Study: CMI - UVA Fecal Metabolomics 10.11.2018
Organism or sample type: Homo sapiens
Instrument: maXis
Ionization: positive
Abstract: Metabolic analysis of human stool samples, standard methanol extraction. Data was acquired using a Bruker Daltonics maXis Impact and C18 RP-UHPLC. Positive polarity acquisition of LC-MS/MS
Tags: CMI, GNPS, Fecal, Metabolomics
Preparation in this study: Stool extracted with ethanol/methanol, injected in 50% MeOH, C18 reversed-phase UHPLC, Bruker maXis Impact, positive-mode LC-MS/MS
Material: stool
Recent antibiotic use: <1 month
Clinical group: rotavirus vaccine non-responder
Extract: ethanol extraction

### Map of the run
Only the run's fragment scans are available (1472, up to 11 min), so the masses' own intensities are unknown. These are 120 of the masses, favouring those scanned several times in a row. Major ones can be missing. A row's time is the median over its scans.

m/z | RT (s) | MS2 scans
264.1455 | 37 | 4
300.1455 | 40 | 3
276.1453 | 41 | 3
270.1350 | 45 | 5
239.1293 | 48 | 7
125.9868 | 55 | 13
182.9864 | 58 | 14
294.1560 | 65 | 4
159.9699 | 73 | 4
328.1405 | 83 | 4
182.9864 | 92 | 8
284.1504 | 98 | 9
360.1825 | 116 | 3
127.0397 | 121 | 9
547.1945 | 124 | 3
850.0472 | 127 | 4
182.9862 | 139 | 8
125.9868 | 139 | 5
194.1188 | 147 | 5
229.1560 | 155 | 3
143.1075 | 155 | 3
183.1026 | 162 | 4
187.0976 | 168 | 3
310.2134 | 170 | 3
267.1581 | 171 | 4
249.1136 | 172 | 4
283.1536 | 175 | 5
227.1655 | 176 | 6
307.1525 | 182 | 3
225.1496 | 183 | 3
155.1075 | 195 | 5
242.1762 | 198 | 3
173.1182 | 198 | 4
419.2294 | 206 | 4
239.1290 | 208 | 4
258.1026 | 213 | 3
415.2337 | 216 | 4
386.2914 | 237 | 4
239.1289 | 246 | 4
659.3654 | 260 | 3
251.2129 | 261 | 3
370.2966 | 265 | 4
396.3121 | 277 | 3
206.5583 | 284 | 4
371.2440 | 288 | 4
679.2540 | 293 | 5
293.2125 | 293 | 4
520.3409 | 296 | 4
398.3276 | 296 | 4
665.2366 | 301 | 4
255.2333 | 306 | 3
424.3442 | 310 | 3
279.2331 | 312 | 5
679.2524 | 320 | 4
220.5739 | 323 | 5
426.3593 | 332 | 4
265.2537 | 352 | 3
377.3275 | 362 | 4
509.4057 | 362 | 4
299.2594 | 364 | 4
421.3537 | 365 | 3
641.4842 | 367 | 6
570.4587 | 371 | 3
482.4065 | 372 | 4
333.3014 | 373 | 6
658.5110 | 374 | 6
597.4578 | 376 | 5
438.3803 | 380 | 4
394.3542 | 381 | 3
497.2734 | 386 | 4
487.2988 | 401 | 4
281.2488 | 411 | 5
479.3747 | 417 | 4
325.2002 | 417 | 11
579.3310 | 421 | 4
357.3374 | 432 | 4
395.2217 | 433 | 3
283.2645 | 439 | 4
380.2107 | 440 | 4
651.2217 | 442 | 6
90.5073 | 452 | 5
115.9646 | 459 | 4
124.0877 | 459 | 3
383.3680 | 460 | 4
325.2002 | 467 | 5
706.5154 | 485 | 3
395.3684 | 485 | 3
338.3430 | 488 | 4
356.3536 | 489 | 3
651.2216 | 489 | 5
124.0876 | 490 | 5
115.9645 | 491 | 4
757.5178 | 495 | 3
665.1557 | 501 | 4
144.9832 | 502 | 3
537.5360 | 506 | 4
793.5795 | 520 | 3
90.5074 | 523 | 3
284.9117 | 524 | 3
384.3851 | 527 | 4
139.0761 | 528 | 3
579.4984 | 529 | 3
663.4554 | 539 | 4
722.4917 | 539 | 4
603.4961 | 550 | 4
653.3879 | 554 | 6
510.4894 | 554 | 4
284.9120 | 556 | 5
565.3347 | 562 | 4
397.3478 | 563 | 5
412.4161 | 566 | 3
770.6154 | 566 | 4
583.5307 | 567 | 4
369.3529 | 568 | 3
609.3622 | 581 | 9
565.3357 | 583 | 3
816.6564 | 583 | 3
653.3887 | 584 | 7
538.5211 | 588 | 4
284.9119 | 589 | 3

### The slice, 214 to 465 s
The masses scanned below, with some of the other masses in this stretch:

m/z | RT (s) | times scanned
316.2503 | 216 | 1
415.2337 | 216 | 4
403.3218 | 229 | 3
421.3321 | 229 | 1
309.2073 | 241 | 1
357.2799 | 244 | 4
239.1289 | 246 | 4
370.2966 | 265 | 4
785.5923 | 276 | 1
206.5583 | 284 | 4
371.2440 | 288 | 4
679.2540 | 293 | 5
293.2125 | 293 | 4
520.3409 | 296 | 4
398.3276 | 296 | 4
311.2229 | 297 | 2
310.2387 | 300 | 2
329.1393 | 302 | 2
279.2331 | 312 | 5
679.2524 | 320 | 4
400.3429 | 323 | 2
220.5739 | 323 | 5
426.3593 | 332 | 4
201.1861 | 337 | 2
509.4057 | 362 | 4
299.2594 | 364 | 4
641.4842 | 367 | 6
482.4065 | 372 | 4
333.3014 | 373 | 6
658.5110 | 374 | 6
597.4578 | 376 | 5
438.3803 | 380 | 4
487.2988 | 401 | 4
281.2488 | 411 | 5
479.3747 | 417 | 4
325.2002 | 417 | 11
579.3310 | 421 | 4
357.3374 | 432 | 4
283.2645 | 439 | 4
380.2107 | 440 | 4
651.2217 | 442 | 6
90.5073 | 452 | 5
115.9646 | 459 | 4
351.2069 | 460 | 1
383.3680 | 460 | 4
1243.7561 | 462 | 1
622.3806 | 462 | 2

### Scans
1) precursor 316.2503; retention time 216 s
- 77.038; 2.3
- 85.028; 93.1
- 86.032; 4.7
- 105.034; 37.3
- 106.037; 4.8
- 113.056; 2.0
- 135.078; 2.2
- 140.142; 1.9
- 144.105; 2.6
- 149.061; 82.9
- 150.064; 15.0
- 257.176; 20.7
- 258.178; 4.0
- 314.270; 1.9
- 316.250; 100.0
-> The ion is C17H34NO4+. Confidence 1.00. Class: Fatty Acyls.
Assigned peaks: 316.250: C17H34NO4+ precursor; 257.176: C14H25O4+ (loss of C3H9N); 149.061: C9H9O2+; 105.034: C7H5O+; 85.028: C4H5O2+

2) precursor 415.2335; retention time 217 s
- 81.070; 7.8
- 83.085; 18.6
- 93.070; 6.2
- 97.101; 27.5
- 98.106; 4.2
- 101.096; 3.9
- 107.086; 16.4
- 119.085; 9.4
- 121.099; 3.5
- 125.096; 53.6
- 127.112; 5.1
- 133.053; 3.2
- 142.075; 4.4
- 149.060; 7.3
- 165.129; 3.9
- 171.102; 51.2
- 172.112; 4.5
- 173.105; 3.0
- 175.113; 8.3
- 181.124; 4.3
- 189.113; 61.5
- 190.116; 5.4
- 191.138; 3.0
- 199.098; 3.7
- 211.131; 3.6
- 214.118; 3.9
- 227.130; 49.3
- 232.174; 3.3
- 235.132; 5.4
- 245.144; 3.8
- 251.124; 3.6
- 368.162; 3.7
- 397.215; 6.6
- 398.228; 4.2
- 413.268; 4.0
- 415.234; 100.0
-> The ion is C21H35O8+. Confidence 0.96.
Assigned peaks: 415.234: C21H35O8+ precursor; 235.132: C14H19O3+; 227.130: C12H19O4+; 199.098: C10H15O4+; 189.113: C9H17O4+; 175.113: C12H15O+; 171.102: C9H15O3+; 165.129: C11H17O+; 149.060: C9H9O2+; 127.112: C8H15O+; 125.096: C8H13O+; 119.085: C9H11+; 107.086: C8H11+; 101.096: C6H13O+; 97.101: C7H13+; 93.070: C7H9+; 83.085: C6H11+; 81.070: C6H9+

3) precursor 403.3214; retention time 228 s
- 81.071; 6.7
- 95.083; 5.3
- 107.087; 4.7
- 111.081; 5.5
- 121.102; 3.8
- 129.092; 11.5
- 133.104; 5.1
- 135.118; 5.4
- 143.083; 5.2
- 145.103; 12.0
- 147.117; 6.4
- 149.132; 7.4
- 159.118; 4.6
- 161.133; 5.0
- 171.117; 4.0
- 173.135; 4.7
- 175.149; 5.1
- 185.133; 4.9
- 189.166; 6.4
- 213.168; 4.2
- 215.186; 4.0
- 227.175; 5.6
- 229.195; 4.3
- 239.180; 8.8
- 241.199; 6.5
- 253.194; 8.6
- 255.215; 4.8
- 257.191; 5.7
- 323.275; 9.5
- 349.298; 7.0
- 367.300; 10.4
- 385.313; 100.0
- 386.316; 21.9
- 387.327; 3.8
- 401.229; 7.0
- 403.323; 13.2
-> The ion is C26H43O3+. Confidence 1.00. Class: Steroids and steroid derivatives.
Assigned peaks: 403.323: C26H43O3+ precursor; 385.313: C26H41O2+ (loss of H2O); 367.300: C26H39O+ (loss of 2 H2O); 323.275: C24H35+; 257.191: C18H25O+; 229.195: C17H25+; 185.133: C14H17+; 175.149: C13H19+; 161.133: C12H17+; 159.118: C12H15+; 149.132: C11H17+; 147.117: C11H15+; 145.103: C11H13+; 135.118: C10H15+; 129.092: C7H13O2+; 111.081: C7H11O+; 107.087: C8H11+; 81.071: C6H9+

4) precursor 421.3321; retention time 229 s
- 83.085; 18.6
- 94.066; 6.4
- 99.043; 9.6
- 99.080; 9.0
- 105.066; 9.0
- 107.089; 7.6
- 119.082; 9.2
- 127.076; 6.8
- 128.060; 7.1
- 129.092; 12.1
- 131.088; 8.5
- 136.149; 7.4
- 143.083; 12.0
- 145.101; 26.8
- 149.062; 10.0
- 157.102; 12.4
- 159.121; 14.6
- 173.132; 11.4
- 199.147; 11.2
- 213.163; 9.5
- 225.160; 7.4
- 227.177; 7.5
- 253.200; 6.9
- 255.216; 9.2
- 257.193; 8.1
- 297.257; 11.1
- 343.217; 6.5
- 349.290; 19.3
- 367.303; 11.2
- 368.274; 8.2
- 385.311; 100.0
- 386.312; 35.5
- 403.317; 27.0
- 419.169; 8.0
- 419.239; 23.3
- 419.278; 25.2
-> The ion is C26H45O4+. Confidence 1.00. Class: Steroids and steroid derivatives.
Assigned peaks: 385.311: C26H41O2+ (loss of 2 H2O); 367.303: C26H39O+ (loss of 3 H2O); 349.290: C26H37+; 213.163: C16H21+; 199.147: C15H19+; 173.132: C13H17+; 157.102: C12H13+; 145.101: C11H13+; 129.092: C7H13O2+; 127.076: C7H11O2+; 99.080: C6H11O+; 99.043: C5H7O2+; 83.085: C6H11+
Structure candidates for C26H44O4 [M+H]+, most likely first: Obeticholic acid, CCC1C(O)C2C3CCC(C(C)CCC(=O)O)C3(C)CCC2C2(C)CCC(O)CC12 0.26; not listed 0.74

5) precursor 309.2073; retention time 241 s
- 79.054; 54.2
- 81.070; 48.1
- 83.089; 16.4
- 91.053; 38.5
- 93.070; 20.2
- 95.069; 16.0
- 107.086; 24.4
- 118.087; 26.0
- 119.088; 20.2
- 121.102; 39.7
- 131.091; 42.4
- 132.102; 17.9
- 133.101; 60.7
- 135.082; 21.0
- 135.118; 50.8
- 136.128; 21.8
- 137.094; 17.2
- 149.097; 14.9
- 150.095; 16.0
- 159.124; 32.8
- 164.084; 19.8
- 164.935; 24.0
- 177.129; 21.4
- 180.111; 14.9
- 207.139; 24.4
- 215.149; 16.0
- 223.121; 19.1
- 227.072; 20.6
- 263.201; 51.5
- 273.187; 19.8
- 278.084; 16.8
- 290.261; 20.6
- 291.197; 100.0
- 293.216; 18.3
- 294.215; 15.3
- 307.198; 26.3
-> The ion is C18H29O4+. Confidence 0.96.
Assigned peaks: 291.197: C18H27O3+ (loss of H2O); 273.187: C18H25O2+ (loss of 2 H2O); 263.201: C17H27O2+ (loss of CH2O2); 207.139: C13H19O2+; 177.129: C12H17O+; 149.097: C10H13O+; 135.118: C10H15+; 135.082: C9H11O+; 133.101: C10H13+; 121.102: C9H13+; 107.086: C8H11+; 93.070: C7H9+; 81.070: C6H9+; 79.054: C6H7+

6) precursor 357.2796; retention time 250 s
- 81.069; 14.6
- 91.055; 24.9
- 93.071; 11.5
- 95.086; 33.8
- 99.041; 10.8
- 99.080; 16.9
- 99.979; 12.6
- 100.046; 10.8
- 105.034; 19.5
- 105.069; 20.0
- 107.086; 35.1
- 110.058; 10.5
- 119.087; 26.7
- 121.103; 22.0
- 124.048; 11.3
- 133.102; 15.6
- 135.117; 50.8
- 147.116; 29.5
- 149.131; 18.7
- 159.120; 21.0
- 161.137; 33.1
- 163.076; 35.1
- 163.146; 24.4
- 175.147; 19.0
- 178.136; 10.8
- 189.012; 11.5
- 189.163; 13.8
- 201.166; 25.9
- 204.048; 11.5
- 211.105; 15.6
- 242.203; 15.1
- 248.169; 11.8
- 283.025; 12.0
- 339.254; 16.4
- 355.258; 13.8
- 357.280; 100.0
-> The ion is C24H37O2+. Confidence 0.91.
Assigned peaks: 357.280: C24H37O2+ precursor; 201.166: C15H21+; 189.163: C14H21+; 175.147: C13H19+; 163.076: C10H11O2+; 147.116: C11H15+; 135.117: C10H15+; 133.102: C10H13+; 107.086: C8H11+; 105.069: C8H9+; 105.034: C7H5O+; 99.080: C6H11O+; 95.086: C7H11+; 93.071: C7H9+; 91.055: C7H7+; 81.069: C6H9+

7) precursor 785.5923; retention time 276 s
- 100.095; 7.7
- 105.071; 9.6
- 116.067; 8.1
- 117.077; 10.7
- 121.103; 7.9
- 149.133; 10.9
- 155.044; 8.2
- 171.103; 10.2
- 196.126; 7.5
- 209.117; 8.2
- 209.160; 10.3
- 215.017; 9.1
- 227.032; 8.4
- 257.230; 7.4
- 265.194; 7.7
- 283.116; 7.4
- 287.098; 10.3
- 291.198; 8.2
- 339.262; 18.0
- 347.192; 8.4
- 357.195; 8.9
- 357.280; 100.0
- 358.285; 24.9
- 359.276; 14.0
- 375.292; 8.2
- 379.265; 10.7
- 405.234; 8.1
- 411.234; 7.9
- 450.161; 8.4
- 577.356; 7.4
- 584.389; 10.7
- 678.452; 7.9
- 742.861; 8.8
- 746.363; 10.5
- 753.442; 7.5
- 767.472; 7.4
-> Ion formula probably C48H81O8+. Confidence 0.75.
Assigned peaks: 411.234: C29H31O2+; 379.265: C26H35O2+; 375.292: C24H39O3+; 359.276: C27H35+; 357.280: C24H37O2+; 291.198: C18H27O3+; 265.194: C20H25+; 209.117: C12H17O3+; 171.103: C9H15O3+; 149.133: C11H17+; 121.103: C9H13+; 105.071: C8H9+

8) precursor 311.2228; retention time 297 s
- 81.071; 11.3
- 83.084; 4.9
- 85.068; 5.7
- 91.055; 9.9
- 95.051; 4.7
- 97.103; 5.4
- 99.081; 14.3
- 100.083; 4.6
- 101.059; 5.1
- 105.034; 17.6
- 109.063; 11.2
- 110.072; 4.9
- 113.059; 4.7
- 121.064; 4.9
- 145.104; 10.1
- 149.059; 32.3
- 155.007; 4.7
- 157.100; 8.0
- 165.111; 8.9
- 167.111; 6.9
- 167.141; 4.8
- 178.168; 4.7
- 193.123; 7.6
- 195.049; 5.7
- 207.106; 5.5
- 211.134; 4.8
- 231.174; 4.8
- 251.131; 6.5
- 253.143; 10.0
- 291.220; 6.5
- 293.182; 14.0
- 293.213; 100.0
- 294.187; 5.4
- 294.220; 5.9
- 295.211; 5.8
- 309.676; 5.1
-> The ion is C18H31O4+. Confidence 0.94.
Assigned peaks: 293.213: C18H29O3+ (loss of H2O); 253.143: C14H21O4+ (loss of C4H10); 231.174: C16H23O+; 211.134: C12H19O3+; 193.123: C12H17O2+; 165.111: C7H17O4+; 157.100: C12H13+; 149.059: C9H9O2+; 105.034: C7H5O+; 101.059: C5H9O2+; 99.081: C6H11O+; 97.103: C7H13+; 91.055: C7H7+; 81.071: C6H9+
Structure candidates for C18H30O4 [M+H]+, most likely first: Plymuthipyranone B, CCCCCCCCCC1CC(=O)C(=C(O)CCC)C(=O)O1 0.08; 3-(1-hydroxydecylidene)-6-propyloxane-2,4-dione, CCCCCCCCCC(O)=C1C(=O)CC(CCC)OC1=O 0.03; not listed 0.89

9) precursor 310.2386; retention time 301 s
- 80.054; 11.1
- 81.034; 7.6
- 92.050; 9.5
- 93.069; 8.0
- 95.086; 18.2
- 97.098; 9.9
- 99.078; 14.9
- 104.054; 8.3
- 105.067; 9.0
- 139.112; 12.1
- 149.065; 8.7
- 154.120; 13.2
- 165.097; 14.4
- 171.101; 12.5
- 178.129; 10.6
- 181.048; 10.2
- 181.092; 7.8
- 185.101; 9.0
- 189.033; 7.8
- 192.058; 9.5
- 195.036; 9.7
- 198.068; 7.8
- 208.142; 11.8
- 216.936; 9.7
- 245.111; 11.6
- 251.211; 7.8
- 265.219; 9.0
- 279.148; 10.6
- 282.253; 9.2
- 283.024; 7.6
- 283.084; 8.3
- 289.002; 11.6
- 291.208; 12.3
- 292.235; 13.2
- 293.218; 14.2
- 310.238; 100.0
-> Ion formula probably C18H32NO3+. Much of the strong signal is not assigned to this ion.

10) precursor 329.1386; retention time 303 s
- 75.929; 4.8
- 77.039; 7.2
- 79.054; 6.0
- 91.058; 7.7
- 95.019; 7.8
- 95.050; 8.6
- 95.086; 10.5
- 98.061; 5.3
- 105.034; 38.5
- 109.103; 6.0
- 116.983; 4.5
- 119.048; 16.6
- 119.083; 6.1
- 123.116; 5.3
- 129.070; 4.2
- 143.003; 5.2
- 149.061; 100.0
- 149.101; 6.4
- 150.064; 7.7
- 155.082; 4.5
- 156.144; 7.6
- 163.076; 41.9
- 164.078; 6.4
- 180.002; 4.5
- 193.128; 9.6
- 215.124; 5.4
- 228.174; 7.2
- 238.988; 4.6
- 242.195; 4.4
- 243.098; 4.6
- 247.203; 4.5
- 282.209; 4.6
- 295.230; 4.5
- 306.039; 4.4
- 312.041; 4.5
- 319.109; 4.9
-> Ion C19H21O5+, likely [M+H]+ of C19H20O5; structure open. Confidence 0.96.
Assigned peaks: 163.076: C10H11O2+; 149.061: C9H9O2+; 129.070: C10H9+; 123.116: C9H15+; 119.048: C8H7O+; 116.983: C3HO5+; 105.034: C7H5O+; 95.086: C7H11+; 95.050: C6H7O+; 79.054: C6H7+; 77.039: C6H5+
Structure candidates for C19H20O5 [M+H]+, most likely first: 2-(2-benzoyloxypropoxy)ethyl benzoate, CC(COCCOC(=O)c1ccccc1)OC(=O)c1ccccc1 0.21; not listed 0.79

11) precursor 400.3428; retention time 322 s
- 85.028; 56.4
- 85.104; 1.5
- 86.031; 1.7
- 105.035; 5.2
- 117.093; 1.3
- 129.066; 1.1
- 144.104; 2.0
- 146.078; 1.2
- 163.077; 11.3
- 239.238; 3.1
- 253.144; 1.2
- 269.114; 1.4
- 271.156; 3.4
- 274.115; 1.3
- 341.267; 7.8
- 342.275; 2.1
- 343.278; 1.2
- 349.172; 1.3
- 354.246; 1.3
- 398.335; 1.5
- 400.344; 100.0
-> The ion is C23H46NO4+. Confidence 1.00. Class: Fatty Acyls.
Assigned peaks: 400.344: C23H46NO4+ precursor; 341.267: C20H37O4+ (loss of C3H9N); 239.238: C16H31O+; 163.077: C10H11O2+; 105.035: C7H5O+; 85.028: C4H5O2+

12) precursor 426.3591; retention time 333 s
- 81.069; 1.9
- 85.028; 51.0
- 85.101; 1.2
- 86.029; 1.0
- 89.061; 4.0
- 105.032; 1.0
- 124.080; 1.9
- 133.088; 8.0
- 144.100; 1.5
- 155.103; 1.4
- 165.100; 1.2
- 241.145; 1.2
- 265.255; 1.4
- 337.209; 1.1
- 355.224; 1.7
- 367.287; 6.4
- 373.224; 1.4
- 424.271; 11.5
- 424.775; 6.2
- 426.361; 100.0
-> The ion is C25H48NO4+. Confidence 1.00. Class: Fatty Acyls.
Assigned peaks: 426.361: C25H48NO4+ precursor; 367.287: C22H39O4+ (loss of C3H9N); 85.028: C4H5O2+

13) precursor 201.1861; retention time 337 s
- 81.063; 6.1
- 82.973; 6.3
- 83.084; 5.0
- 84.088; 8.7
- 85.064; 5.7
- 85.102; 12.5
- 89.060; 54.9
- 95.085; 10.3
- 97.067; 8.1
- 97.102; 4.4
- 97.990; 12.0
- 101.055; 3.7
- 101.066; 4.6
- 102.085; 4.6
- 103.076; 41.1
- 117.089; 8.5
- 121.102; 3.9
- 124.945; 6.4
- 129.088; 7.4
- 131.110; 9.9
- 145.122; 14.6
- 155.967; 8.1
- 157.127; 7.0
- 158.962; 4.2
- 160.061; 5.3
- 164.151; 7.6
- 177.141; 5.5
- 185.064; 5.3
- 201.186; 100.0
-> Ion C12H25O2+, likely [M+H]+ of C12H24O2; structure open. Confidence 0.99.
Assigned peaks: 201.186: C12H25O2+ precursor; 145.122: C8H17O2+ (loss of C4H8); 121.102: C9H13+; 103.076: C5H11O2+ (loss of C7H14); 97.102: C7H13+; 95.085: C7H11+; 85.102: C6H13+; 85.064: C5H9O+

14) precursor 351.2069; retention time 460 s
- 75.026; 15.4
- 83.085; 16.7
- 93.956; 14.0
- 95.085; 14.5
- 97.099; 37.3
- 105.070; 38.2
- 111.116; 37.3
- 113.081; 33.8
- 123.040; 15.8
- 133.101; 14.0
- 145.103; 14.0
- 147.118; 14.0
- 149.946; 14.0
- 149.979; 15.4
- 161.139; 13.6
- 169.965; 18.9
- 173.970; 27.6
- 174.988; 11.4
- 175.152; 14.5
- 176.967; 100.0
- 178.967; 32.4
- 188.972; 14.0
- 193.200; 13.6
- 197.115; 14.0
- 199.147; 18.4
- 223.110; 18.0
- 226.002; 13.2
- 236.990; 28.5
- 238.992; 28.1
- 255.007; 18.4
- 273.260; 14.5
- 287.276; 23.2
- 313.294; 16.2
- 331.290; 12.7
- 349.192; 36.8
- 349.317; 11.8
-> By mass alone: 147.118 C11H15+, 113.081 C4H9N4+, 111.116 C8H15+, 105.070 C8H9+, 83.085 C6H11+. No formula scored well. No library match.

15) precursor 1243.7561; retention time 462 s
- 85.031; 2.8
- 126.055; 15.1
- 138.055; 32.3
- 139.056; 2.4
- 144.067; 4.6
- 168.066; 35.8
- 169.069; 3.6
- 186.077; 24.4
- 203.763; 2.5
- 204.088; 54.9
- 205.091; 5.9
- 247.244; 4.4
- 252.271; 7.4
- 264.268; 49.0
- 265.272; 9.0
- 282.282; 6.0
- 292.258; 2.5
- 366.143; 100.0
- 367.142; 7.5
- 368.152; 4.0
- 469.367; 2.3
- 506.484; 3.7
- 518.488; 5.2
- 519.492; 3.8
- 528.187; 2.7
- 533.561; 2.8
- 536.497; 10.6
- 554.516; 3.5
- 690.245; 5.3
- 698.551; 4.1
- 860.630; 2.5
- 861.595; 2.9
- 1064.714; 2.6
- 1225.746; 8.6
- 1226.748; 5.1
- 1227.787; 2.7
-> Ion formula probably C60H111N2O24+. Confidence 0.59. Class: Sphingolipids.
Assigned peaks: 1225.746: C60H109N2O23+ (loss of H2O); 282.282: C18H36NO+; 264.268: C18H34N+; 252.271: C17H34N+; 247.244: C18H31+; 204.088: C8H14NO5+; 186.077: C8H12NO4+; 168.066: C8H10NO3+; 144.067: C6H10NO3+; 138.055: C7H8NO2+; 126.055: C6H8NO2+
Structure candidates for C60H110N2O24 [M+H]+, most likely first: Gb4Cer t18:0/16:1, CCCCCCCCCC=CCCCCC(=O)NC(COC1OC(CO)C(OC2OC(CO)C(OC3OC(CO)C(O)C(OC4OC(CO)C(O)C(O)C4NC(C)=O)C3O)C(O)C2O)C(O)C1O)C(O)C(O)CCCCCCCCCCCCCC 0.34; iGb4Cer t18:0/16:1, CCCCCCC=CCCCCCCCC(=O)NC(COC1OC(CO)C(OC2OC(CO)C(O)C(OC3OC(CO)C(O)C(OC4OC(CO)C(O)C(O)C4NC(C)=O)C3O)C2O)C(O)C1O)C(O)C(O)CCCCCCCCCCCCCC 0.14; GA1 t18:0/16:1, CCCCCCC=CCCCCCCCC(=O)NC(COC1OC(CO)C(OC2OC(CO)C(OC3OC(CO)C(O)C(OC4OC(CO)C(O)C(O)C4O)C3NC(C)=O)C(O)C2O)C(O)C1O)C(O)C(O)CCCCCCCCCCCCCC 0.04; not listed 0.48

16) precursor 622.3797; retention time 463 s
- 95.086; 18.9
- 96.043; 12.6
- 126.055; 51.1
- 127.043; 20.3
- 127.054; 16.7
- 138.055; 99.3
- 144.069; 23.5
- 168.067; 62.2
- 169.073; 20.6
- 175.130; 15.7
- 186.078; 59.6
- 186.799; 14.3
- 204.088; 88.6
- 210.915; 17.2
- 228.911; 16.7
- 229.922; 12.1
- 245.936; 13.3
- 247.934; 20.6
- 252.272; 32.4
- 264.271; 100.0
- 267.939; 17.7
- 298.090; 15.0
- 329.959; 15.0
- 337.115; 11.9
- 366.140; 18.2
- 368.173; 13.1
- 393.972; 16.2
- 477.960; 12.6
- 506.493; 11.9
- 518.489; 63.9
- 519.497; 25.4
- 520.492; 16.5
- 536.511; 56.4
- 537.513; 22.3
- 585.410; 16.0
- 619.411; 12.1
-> Ion formula probably C30H56NO12+.

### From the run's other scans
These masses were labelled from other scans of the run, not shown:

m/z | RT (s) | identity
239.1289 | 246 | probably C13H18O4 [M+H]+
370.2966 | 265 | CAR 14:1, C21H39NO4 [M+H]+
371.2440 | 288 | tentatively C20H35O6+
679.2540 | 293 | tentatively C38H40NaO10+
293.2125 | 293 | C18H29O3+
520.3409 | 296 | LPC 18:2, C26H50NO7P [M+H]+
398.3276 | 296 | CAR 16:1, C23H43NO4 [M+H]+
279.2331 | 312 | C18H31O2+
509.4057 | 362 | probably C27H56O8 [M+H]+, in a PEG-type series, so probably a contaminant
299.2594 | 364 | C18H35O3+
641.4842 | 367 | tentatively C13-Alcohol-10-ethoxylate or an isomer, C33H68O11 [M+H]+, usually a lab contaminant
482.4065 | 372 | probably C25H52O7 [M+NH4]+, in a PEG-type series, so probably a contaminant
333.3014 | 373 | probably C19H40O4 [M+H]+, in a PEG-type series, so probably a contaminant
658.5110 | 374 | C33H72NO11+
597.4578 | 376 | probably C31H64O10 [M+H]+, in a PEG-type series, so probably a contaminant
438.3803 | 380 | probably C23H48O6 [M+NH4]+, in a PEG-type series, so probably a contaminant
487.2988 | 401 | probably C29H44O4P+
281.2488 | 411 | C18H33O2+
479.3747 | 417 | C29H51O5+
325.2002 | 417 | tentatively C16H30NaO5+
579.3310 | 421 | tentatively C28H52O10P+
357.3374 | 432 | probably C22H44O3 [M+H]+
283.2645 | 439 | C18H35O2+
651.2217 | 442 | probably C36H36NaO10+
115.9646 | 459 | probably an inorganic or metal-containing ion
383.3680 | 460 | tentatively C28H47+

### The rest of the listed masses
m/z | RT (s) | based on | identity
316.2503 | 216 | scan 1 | C17H34NO4+
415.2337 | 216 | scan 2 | C21H35O8+
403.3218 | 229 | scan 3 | C26H43O3+
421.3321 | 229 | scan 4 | C26H45O4+
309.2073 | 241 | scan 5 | C18H29O4+
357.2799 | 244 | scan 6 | C24H37O2+
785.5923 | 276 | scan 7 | tentatively C48H81O8+
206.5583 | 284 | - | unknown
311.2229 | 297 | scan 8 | C18H31O4+
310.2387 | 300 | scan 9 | tentatively C18H32NO3+ (the spectrum may be mixed)
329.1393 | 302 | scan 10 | probably C19H20O5 [M+H]+
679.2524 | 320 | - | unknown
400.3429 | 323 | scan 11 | C23H46NO4+
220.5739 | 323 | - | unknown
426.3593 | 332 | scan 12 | C25H48NO4+
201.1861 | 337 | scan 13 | probably C12H24O2 [M+H]+
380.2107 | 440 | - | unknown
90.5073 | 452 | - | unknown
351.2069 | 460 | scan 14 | unknown
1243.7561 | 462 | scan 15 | tentatively C60H111N2O24+
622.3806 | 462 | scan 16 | tentatively C30H56NO12+